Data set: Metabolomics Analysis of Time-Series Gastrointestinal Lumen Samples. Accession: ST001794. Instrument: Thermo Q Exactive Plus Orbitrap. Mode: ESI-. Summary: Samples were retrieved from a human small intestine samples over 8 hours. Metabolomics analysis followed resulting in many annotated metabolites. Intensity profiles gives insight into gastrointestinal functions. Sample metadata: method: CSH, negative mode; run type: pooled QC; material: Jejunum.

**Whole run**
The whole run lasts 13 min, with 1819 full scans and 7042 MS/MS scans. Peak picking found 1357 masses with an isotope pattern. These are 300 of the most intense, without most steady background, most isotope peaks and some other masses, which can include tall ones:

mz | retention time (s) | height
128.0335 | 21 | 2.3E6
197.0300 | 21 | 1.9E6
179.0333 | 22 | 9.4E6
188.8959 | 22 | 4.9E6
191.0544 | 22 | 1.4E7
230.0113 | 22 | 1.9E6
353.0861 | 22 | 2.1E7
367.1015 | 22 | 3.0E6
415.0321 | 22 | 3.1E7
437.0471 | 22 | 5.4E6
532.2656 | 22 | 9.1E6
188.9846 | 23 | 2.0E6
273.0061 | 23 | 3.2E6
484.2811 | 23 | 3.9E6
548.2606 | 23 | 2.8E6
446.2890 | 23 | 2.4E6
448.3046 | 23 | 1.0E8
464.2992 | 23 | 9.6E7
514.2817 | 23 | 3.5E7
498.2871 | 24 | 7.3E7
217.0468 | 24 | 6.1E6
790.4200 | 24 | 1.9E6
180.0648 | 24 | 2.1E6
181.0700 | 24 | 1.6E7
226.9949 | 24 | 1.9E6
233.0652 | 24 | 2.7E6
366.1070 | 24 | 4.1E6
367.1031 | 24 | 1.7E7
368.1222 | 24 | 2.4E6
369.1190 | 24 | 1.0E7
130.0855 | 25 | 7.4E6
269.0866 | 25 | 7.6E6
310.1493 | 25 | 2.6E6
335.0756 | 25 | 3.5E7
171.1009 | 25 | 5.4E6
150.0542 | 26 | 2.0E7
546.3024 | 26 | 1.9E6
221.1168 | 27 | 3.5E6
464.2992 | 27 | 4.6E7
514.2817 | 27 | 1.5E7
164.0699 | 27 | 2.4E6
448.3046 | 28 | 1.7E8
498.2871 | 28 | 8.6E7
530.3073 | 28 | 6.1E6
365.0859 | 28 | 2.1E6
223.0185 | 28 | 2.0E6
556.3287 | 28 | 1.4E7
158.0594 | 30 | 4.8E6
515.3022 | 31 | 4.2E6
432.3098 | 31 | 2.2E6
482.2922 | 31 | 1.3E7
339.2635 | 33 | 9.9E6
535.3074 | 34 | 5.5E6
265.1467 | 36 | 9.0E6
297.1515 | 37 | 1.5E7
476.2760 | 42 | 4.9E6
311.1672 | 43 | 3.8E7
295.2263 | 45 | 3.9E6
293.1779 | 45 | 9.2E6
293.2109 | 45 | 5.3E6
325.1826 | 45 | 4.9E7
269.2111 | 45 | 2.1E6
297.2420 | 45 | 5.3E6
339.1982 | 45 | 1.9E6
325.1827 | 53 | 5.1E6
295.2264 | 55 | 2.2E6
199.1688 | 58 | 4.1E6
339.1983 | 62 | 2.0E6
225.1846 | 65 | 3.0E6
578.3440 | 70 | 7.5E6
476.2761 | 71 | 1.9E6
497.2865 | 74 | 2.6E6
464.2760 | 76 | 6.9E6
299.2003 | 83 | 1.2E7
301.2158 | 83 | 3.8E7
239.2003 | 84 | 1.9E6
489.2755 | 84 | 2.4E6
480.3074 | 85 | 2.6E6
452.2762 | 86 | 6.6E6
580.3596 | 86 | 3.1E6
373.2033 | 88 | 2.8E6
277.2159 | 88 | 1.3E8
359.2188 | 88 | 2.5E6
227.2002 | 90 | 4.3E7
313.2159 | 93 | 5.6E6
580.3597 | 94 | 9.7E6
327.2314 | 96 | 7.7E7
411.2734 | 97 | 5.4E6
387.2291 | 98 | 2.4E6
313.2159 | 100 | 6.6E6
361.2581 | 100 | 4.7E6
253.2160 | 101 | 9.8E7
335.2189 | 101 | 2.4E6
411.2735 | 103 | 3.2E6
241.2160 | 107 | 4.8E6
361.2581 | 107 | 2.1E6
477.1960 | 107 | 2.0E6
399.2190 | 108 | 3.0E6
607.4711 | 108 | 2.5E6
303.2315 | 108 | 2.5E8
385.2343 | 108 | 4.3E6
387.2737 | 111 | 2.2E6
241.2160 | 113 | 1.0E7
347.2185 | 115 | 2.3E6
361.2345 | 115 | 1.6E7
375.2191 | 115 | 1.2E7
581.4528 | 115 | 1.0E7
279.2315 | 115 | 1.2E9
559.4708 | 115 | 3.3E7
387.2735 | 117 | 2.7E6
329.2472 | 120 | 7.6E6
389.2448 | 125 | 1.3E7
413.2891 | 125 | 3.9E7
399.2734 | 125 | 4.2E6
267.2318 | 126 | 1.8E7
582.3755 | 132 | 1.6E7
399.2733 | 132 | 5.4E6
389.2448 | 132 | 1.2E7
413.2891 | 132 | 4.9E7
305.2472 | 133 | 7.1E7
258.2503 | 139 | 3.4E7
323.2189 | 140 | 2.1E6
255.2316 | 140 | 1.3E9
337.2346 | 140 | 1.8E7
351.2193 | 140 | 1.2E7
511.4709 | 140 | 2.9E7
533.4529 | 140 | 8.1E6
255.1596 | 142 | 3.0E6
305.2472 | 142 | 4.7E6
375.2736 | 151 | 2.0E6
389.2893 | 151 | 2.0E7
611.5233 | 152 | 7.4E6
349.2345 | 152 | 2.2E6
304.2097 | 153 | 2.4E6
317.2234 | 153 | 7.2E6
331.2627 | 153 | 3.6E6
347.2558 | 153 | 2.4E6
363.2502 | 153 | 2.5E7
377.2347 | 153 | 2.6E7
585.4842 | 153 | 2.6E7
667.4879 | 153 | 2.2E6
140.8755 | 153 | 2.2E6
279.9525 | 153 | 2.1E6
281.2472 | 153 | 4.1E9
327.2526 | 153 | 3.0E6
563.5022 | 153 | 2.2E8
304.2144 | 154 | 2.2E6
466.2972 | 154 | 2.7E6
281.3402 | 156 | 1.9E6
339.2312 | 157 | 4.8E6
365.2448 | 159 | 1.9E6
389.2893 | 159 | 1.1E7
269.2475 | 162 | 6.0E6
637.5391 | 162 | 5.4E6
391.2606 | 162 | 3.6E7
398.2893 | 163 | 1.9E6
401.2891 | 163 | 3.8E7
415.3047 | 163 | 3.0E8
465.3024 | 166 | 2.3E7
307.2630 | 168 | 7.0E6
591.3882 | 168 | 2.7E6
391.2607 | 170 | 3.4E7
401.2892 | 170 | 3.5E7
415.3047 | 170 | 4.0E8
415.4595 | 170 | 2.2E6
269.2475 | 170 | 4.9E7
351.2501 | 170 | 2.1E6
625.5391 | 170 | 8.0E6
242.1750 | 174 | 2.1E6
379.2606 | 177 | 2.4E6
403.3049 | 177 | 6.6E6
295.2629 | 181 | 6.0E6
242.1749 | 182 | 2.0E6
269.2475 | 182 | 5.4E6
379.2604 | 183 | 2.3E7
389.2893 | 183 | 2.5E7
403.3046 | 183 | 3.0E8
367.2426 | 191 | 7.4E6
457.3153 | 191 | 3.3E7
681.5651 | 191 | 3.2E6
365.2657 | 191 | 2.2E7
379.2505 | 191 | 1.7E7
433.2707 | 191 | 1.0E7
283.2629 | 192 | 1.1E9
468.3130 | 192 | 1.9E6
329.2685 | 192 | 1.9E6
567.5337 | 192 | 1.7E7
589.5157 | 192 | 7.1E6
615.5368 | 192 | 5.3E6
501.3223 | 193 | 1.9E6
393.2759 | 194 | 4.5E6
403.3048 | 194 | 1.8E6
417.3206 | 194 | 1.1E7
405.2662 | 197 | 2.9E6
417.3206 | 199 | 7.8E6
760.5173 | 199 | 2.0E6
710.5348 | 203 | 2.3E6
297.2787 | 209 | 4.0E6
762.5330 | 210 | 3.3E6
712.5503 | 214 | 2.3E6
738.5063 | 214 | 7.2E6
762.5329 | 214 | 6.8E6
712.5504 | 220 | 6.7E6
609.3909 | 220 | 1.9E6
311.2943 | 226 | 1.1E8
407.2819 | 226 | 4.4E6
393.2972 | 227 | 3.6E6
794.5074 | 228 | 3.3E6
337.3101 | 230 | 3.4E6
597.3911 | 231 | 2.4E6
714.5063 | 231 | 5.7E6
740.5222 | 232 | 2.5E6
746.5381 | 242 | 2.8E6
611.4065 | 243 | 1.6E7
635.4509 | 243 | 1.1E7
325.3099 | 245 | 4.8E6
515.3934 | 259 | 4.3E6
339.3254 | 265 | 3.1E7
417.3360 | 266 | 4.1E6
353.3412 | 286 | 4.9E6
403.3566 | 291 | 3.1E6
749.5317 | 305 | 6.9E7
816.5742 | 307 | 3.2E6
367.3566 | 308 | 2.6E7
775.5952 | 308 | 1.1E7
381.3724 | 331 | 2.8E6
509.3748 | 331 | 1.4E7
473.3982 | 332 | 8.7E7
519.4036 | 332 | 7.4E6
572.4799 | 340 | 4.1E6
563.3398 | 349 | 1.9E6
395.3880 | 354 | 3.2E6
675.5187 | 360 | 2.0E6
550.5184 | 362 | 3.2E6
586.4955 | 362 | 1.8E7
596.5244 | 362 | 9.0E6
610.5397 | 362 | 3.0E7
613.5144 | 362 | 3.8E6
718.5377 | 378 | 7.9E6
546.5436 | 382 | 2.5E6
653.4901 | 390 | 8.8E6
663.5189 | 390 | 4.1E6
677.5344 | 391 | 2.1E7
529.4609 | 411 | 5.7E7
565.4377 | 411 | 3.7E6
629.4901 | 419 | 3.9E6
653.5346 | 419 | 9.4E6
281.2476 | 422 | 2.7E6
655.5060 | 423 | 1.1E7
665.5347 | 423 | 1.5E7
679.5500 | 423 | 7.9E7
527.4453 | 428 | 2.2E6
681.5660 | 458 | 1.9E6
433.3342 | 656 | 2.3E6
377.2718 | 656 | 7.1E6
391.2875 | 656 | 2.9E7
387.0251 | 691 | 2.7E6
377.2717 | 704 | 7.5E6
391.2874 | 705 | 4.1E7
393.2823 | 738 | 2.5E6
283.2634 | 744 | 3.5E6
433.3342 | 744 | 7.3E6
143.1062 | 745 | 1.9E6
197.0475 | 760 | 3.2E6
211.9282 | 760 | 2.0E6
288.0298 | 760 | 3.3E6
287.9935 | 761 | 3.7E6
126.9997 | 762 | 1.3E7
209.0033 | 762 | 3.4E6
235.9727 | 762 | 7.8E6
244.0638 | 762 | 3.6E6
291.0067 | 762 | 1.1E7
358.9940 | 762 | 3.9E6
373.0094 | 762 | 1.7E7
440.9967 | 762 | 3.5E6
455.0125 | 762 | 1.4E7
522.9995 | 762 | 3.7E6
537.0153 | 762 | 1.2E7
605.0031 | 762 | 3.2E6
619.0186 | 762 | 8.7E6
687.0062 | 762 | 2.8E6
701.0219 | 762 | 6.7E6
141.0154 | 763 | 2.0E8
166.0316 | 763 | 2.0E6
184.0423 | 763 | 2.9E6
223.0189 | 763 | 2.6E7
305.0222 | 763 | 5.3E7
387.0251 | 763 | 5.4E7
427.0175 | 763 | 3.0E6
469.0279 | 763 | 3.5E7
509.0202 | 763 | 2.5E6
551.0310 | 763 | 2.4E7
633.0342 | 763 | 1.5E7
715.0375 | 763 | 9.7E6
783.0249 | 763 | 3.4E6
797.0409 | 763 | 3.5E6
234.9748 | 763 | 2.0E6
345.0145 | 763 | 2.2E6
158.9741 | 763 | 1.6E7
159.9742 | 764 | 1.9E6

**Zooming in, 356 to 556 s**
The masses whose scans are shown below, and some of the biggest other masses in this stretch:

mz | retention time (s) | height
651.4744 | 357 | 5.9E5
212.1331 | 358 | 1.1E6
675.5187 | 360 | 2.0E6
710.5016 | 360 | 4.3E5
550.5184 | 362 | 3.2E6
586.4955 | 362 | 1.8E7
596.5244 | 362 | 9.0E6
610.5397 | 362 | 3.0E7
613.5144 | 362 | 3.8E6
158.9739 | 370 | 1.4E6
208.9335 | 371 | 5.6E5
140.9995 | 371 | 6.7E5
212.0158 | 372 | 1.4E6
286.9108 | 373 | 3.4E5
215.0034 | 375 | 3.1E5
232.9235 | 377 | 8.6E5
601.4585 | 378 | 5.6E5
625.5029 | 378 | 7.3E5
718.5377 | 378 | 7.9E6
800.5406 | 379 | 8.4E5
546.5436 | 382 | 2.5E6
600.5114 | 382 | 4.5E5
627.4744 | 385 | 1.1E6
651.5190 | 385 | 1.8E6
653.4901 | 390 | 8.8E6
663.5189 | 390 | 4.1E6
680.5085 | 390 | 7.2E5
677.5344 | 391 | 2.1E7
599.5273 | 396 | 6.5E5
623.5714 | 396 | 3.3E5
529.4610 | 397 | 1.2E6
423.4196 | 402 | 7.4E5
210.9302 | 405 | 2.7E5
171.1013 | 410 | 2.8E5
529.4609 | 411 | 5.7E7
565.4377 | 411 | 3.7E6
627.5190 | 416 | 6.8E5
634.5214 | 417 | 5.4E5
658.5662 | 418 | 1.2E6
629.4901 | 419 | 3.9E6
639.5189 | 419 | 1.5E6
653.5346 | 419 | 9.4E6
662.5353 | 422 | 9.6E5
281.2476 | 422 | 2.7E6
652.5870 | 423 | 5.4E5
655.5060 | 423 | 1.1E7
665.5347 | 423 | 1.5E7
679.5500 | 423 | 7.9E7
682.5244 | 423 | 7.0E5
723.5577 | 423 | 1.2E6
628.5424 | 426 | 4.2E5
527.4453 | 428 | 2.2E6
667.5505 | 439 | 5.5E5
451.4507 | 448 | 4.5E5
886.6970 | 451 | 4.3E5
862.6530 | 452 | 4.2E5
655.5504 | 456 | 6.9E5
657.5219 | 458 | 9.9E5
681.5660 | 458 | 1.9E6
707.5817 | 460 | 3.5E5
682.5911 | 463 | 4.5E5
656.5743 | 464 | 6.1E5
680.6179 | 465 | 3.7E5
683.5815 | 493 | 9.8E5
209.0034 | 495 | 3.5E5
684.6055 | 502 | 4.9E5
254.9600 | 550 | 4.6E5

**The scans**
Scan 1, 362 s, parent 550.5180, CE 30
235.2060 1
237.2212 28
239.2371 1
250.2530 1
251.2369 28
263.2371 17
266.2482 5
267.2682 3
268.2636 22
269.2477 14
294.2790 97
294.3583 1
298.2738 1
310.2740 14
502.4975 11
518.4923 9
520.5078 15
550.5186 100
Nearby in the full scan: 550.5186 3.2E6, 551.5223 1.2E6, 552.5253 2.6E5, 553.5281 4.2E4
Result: Cer 35:1;O2, C35H69NO3, [M-H]- (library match). Class: ceramide.
Annotated peaks: m/z 550.5186 C35H68NO3- (precursor); m/z 520.5078 C34H66NO2- (loss of CH2O); m/z 518.4923 C34H64NO2- (loss of CH4O); m/z 502.4975 C34H64NO- (loss of CH4O2); m/z 310.2740 C19H36NO2-; m/z 298.2738 C18H36NO2-; m/z 294.2790 C19H36NO-; m/z 269.2477 C17H33O2-; m/z 268.2636 C17H34NO-; m/z 263.2371 C18H31O-; m/z 251.2369 C17H31O-; m/z 250.2530 C17H32N-; m/z 239.2371 C16H31O-; m/z 237.2212 C16H29O-; m/z 235.2060 C16H27O-

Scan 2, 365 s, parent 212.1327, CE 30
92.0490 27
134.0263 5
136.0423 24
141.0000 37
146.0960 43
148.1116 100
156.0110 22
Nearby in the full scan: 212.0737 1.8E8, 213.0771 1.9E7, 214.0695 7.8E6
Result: No confident match or formula. The spectrum may be mixed.

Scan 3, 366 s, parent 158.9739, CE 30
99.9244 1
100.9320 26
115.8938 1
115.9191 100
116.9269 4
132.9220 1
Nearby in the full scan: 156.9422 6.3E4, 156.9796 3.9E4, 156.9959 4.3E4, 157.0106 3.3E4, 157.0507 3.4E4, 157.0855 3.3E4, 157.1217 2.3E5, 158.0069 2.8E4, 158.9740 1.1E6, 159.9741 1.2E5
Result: Reads as inorganic or metal-containing ion. Estimated probability 0.80.

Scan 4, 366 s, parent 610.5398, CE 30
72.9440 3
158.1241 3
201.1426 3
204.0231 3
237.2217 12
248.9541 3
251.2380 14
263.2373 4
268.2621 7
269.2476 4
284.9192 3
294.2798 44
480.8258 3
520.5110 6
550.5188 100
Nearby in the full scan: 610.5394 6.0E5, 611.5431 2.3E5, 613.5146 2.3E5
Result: Comes out with scan 1, and together they fit one molecule, C35H69NO3, as [M-H]- there and [M+CH3COO]- here. A weak lead: Cer 35:1;O2, C35H69NO3, [M+CH3COO]-. Estimated probability 0.59.
Annotated peaks: m/z 550.5188 C35H68NO3- (loss of C2H4O2); m/z 268.2621 C17H34NO-; m/z 237.2217 C16H29O-

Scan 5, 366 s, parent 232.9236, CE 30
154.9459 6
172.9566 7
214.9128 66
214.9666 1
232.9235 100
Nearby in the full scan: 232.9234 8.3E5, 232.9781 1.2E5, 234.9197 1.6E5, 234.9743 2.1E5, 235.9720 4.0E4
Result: Reads as inorganic or metal-containing ion. Estimated probability 0.80.

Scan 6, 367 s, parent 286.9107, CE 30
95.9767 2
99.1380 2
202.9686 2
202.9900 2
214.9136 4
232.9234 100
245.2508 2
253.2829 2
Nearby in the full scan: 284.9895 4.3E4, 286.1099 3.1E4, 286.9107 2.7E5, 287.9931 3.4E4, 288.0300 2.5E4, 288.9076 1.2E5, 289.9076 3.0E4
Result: Reads as inorganic or metal-containing ion. This scan alone may not settle the call. Estimated probability 0.78.

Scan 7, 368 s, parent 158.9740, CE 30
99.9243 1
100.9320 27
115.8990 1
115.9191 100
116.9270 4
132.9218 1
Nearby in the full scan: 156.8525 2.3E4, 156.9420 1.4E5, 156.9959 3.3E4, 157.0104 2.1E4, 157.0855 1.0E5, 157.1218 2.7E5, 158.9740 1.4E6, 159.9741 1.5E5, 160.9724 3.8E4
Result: Reads as inorganic or metal-containing ion. Estimated probability 0.80.

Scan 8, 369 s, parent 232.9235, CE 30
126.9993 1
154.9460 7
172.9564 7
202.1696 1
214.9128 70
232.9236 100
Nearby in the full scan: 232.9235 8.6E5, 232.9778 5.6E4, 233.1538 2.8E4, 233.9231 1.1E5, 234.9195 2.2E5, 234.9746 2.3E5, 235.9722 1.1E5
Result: Reads as inorganic or metal-containing ion. Estimated probability 0.80.

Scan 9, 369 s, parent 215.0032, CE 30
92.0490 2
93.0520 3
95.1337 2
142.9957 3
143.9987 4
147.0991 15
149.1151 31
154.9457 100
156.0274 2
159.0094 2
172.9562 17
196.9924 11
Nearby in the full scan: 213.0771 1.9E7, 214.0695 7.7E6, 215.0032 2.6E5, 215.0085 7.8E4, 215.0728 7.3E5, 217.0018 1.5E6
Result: Unknown. The spectrum may be mixed.

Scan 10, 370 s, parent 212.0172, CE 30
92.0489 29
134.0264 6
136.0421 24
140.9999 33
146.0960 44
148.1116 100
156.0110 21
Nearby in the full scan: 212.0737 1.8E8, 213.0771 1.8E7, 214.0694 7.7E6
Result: Not annotated. The spectrum may be mixed.

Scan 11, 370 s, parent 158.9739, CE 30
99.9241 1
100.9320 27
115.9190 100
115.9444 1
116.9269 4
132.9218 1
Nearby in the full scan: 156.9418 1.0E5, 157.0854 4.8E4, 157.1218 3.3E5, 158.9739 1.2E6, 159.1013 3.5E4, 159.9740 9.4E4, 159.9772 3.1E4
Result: Reads as inorganic or metal-containing ion. Estimated probability 0.80.

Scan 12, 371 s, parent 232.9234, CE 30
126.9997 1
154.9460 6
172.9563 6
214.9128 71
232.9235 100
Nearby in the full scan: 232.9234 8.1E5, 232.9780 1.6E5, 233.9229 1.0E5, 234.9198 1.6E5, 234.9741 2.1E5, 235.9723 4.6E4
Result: Reads as inorganic or metal-containing ion. Estimated probability 0.80.

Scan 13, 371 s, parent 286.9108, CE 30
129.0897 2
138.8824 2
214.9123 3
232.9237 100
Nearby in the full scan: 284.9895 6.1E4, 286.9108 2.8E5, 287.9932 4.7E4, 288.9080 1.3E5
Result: Reads as inorganic or metal-containing ion. Estimated probability 0.65.

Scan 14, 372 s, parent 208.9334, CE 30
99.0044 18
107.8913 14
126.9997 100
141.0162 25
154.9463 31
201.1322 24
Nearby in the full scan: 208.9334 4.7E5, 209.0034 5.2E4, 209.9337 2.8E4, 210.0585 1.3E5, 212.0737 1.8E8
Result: Reads as inorganic or metal-containing ion. This scan alone may not settle the call. Estimated probability 0.78.

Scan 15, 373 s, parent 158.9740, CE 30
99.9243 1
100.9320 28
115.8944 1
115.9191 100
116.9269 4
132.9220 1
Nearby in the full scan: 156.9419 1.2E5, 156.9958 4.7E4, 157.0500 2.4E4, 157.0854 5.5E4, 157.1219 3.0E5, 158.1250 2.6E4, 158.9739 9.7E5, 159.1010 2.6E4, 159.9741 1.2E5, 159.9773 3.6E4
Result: Reads as inorganic or metal-containing ion. Estimated probability 0.80.

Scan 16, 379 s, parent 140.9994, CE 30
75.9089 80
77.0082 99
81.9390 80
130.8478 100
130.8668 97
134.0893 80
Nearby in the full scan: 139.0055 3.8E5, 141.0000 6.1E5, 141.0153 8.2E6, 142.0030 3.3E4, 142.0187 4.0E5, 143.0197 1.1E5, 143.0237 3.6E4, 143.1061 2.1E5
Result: Reads as inorganic or metal-containing ion. Estimated probability 0.65. The spectrum may be mixed.

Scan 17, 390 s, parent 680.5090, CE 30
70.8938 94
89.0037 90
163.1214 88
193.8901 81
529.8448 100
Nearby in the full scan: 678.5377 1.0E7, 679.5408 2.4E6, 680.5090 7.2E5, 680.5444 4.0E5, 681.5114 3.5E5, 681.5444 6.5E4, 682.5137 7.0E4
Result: Reads as inorganic or metal-containing ion. Estimated probability 0.65.

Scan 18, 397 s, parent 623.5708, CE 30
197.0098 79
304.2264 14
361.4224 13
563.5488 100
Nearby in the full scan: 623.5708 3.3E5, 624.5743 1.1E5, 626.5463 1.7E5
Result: Ion formula probably C38H75N2O4-. Estimated probability 0.84.
Annotated peaks: m/z 563.5488 C36H71N2O2- (loss of C2H4O2); m/z 304.2264 C19H30NO2-

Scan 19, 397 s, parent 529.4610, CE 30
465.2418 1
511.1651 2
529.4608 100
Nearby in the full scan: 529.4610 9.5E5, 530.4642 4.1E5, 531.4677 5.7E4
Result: Ion formula probably C35H61O3-. This scan alone may not settle the call.

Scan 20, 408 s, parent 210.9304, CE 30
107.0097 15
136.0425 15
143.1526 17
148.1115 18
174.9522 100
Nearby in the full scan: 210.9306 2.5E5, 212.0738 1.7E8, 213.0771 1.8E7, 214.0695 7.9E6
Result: Reads as inorganic or metal-containing ion. This scan alone may not settle the call. Estimated probability 0.78.

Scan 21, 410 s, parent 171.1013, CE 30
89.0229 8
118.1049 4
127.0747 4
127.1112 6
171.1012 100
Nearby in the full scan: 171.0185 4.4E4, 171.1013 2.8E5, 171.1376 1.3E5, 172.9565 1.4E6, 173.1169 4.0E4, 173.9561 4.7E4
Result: Ion formula probably C9H15O3-. This scan alone may not settle the call. Estimated probability 0.85.
Annotated peaks: m/z 171.1012 C9H15O3- (precursor); m/z 127.1112 C8H15O- (loss of CO2); m/z 127.0747 C7H11O2- (loss of C2H4O); m/z 89.0229 C3H5O3- (loss of C6H10)

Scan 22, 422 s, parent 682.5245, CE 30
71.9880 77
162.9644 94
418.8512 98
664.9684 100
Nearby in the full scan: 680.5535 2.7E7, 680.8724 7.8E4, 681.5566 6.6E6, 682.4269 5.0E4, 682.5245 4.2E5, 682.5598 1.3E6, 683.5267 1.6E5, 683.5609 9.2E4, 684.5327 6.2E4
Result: Reads as inorganic or metal-containing ion. Estimated probability 0.65. The spectrum may be mixed.

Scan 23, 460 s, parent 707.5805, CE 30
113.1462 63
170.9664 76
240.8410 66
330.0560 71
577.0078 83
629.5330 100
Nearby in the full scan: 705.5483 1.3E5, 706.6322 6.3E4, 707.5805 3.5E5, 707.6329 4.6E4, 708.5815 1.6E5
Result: Ion formula probably C43H79O7-. Some main peaks are unassigned, so the spectrum may be mixed.

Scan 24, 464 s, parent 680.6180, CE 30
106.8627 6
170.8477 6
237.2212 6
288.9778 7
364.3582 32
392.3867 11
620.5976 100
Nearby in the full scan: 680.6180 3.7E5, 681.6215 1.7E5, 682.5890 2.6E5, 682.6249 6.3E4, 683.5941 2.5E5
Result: Composition C42H82NO5-; not identified further.

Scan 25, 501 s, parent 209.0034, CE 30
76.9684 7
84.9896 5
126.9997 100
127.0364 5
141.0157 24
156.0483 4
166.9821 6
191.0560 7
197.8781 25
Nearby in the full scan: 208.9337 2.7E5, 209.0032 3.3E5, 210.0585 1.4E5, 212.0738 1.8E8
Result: Probably not a sample metabolite as such: salt cluster ion, C5H7O6Na2-. This scan alone may not settle the call. Estimated probability 0.94.

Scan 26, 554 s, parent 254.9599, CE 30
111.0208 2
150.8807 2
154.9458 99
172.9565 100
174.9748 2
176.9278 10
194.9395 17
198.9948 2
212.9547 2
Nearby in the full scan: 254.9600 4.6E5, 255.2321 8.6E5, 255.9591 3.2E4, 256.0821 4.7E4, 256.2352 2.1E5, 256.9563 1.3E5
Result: Reads as inorganic or metal-containing ion. Estimated probability 0.80. The spectrum may be mixed.

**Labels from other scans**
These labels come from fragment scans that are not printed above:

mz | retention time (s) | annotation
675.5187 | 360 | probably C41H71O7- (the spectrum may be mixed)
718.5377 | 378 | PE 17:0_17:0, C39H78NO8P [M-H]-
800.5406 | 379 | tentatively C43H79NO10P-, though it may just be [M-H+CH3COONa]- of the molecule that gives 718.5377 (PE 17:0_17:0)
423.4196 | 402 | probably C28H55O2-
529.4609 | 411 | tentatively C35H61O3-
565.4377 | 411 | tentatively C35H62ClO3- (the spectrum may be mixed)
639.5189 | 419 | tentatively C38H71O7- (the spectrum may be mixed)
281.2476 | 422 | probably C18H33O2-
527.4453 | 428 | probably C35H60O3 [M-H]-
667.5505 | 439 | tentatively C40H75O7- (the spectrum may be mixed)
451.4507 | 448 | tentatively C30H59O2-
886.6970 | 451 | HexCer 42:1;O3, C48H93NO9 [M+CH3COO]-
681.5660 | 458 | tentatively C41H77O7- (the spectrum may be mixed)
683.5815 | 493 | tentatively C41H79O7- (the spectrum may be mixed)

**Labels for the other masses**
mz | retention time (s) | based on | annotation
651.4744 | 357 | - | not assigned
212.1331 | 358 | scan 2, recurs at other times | not assigned (perhaps background, or a peak's tail)
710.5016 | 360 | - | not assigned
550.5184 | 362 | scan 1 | putatively Cer 35:1;O2, C35H69NO3 [M-H]-
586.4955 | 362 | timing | probably [M+Cl]- of the molecule that gives 550.5184 (putatively Cer 35:1;O2)
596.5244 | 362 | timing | probably [M+HCOO]- of the molecule that gives 550.5184 (putatively Cer 35:1;O2)
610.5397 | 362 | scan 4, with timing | probably [M+CH3COO]- of the molecule that gives 550.5184 (putatively Cer 35:1;O2)
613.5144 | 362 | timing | probably [M+NO3]- of the molecule that gives 550.5184 (putatively Cer 35:1;O2)
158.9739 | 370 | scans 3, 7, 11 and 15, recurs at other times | probably an inorganic or metal-containing ion (perhaps background, or a peak's tail)
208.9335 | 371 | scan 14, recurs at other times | probably an inorganic or metal-containing ion (perhaps background, or a peak's tail)
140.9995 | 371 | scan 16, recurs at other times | probably an inorganic or metal-containing ion (perhaps background, or a peak's tail)
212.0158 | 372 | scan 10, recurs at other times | not assigned (perhaps background, or a peak's tail)
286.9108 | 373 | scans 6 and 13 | probably an inorganic or metal-containing ion
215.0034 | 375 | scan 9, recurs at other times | not assigned (perhaps background, or a peak's tail)
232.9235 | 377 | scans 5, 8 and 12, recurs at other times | probably an inorganic or metal-containing ion (perhaps background, or a peak's tail)
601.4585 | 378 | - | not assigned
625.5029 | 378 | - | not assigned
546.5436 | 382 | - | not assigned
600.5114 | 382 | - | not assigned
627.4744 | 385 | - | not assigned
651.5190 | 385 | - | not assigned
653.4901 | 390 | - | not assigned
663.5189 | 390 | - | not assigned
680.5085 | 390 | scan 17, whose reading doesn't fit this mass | not assigned
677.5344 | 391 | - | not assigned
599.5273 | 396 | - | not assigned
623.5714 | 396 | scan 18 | tentatively C38H75N2O4-
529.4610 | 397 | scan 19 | tentatively C35H61O3-
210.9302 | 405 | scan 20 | probably an inorganic or metal-containing ion
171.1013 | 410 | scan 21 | tentatively C9H15O3-
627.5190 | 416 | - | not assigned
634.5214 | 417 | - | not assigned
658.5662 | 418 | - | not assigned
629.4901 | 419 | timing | probably [M+Cl]- of the molecule that gives 639.5189 (tentatively C37H70O5)
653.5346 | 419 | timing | probably [M+CH3COO]- of the molecule that gives 639.5189 (tentatively C37H70O5)
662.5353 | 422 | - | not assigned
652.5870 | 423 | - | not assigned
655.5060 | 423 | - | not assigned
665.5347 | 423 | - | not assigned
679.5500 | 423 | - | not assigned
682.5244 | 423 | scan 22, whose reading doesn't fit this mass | not assigned
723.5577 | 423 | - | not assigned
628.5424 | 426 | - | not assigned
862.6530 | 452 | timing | probably [M+Cl]- of the molecule that gives 886.6970 (HexCer 42:1;O3)
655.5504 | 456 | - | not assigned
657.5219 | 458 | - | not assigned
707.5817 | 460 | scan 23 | tentatively C43H79O7- (the spectrum may be mixed)
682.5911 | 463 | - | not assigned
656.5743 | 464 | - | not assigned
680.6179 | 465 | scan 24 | probably C42H82NO5-
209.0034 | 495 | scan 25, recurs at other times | probably a salt cluster ion (perhaps background, or a peak's tail)
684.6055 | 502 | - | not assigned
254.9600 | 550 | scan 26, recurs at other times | probably an inorganic or metal-containing ion (perhaps background, or a peak's tail)

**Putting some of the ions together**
- At 362 s, 5 masses probably come from one molecule, putatively Cer 35:1;O2 (C35H69NO3): 550.5184 [M-H]-, 596.5244 [M+HCOO]-, 610.5397 [M+CH3COO]-, 586.4955 [M+Cl]- and 613.5144 [M+NO3]-.
- At 419 s, 3 masses probably come from one molecule, C37H70O5: 639.5189 [M+HCOO]-, 653.5346 [M+CH3COO]- and 629.4901 [M+Cl]-.
- At 451 s, 2 masses probably come from one molecule, HexCer 42:1;O3 (C48H93NO9): 886.6970 [M+CH3COO]- and 862.6530 [M+Cl]-.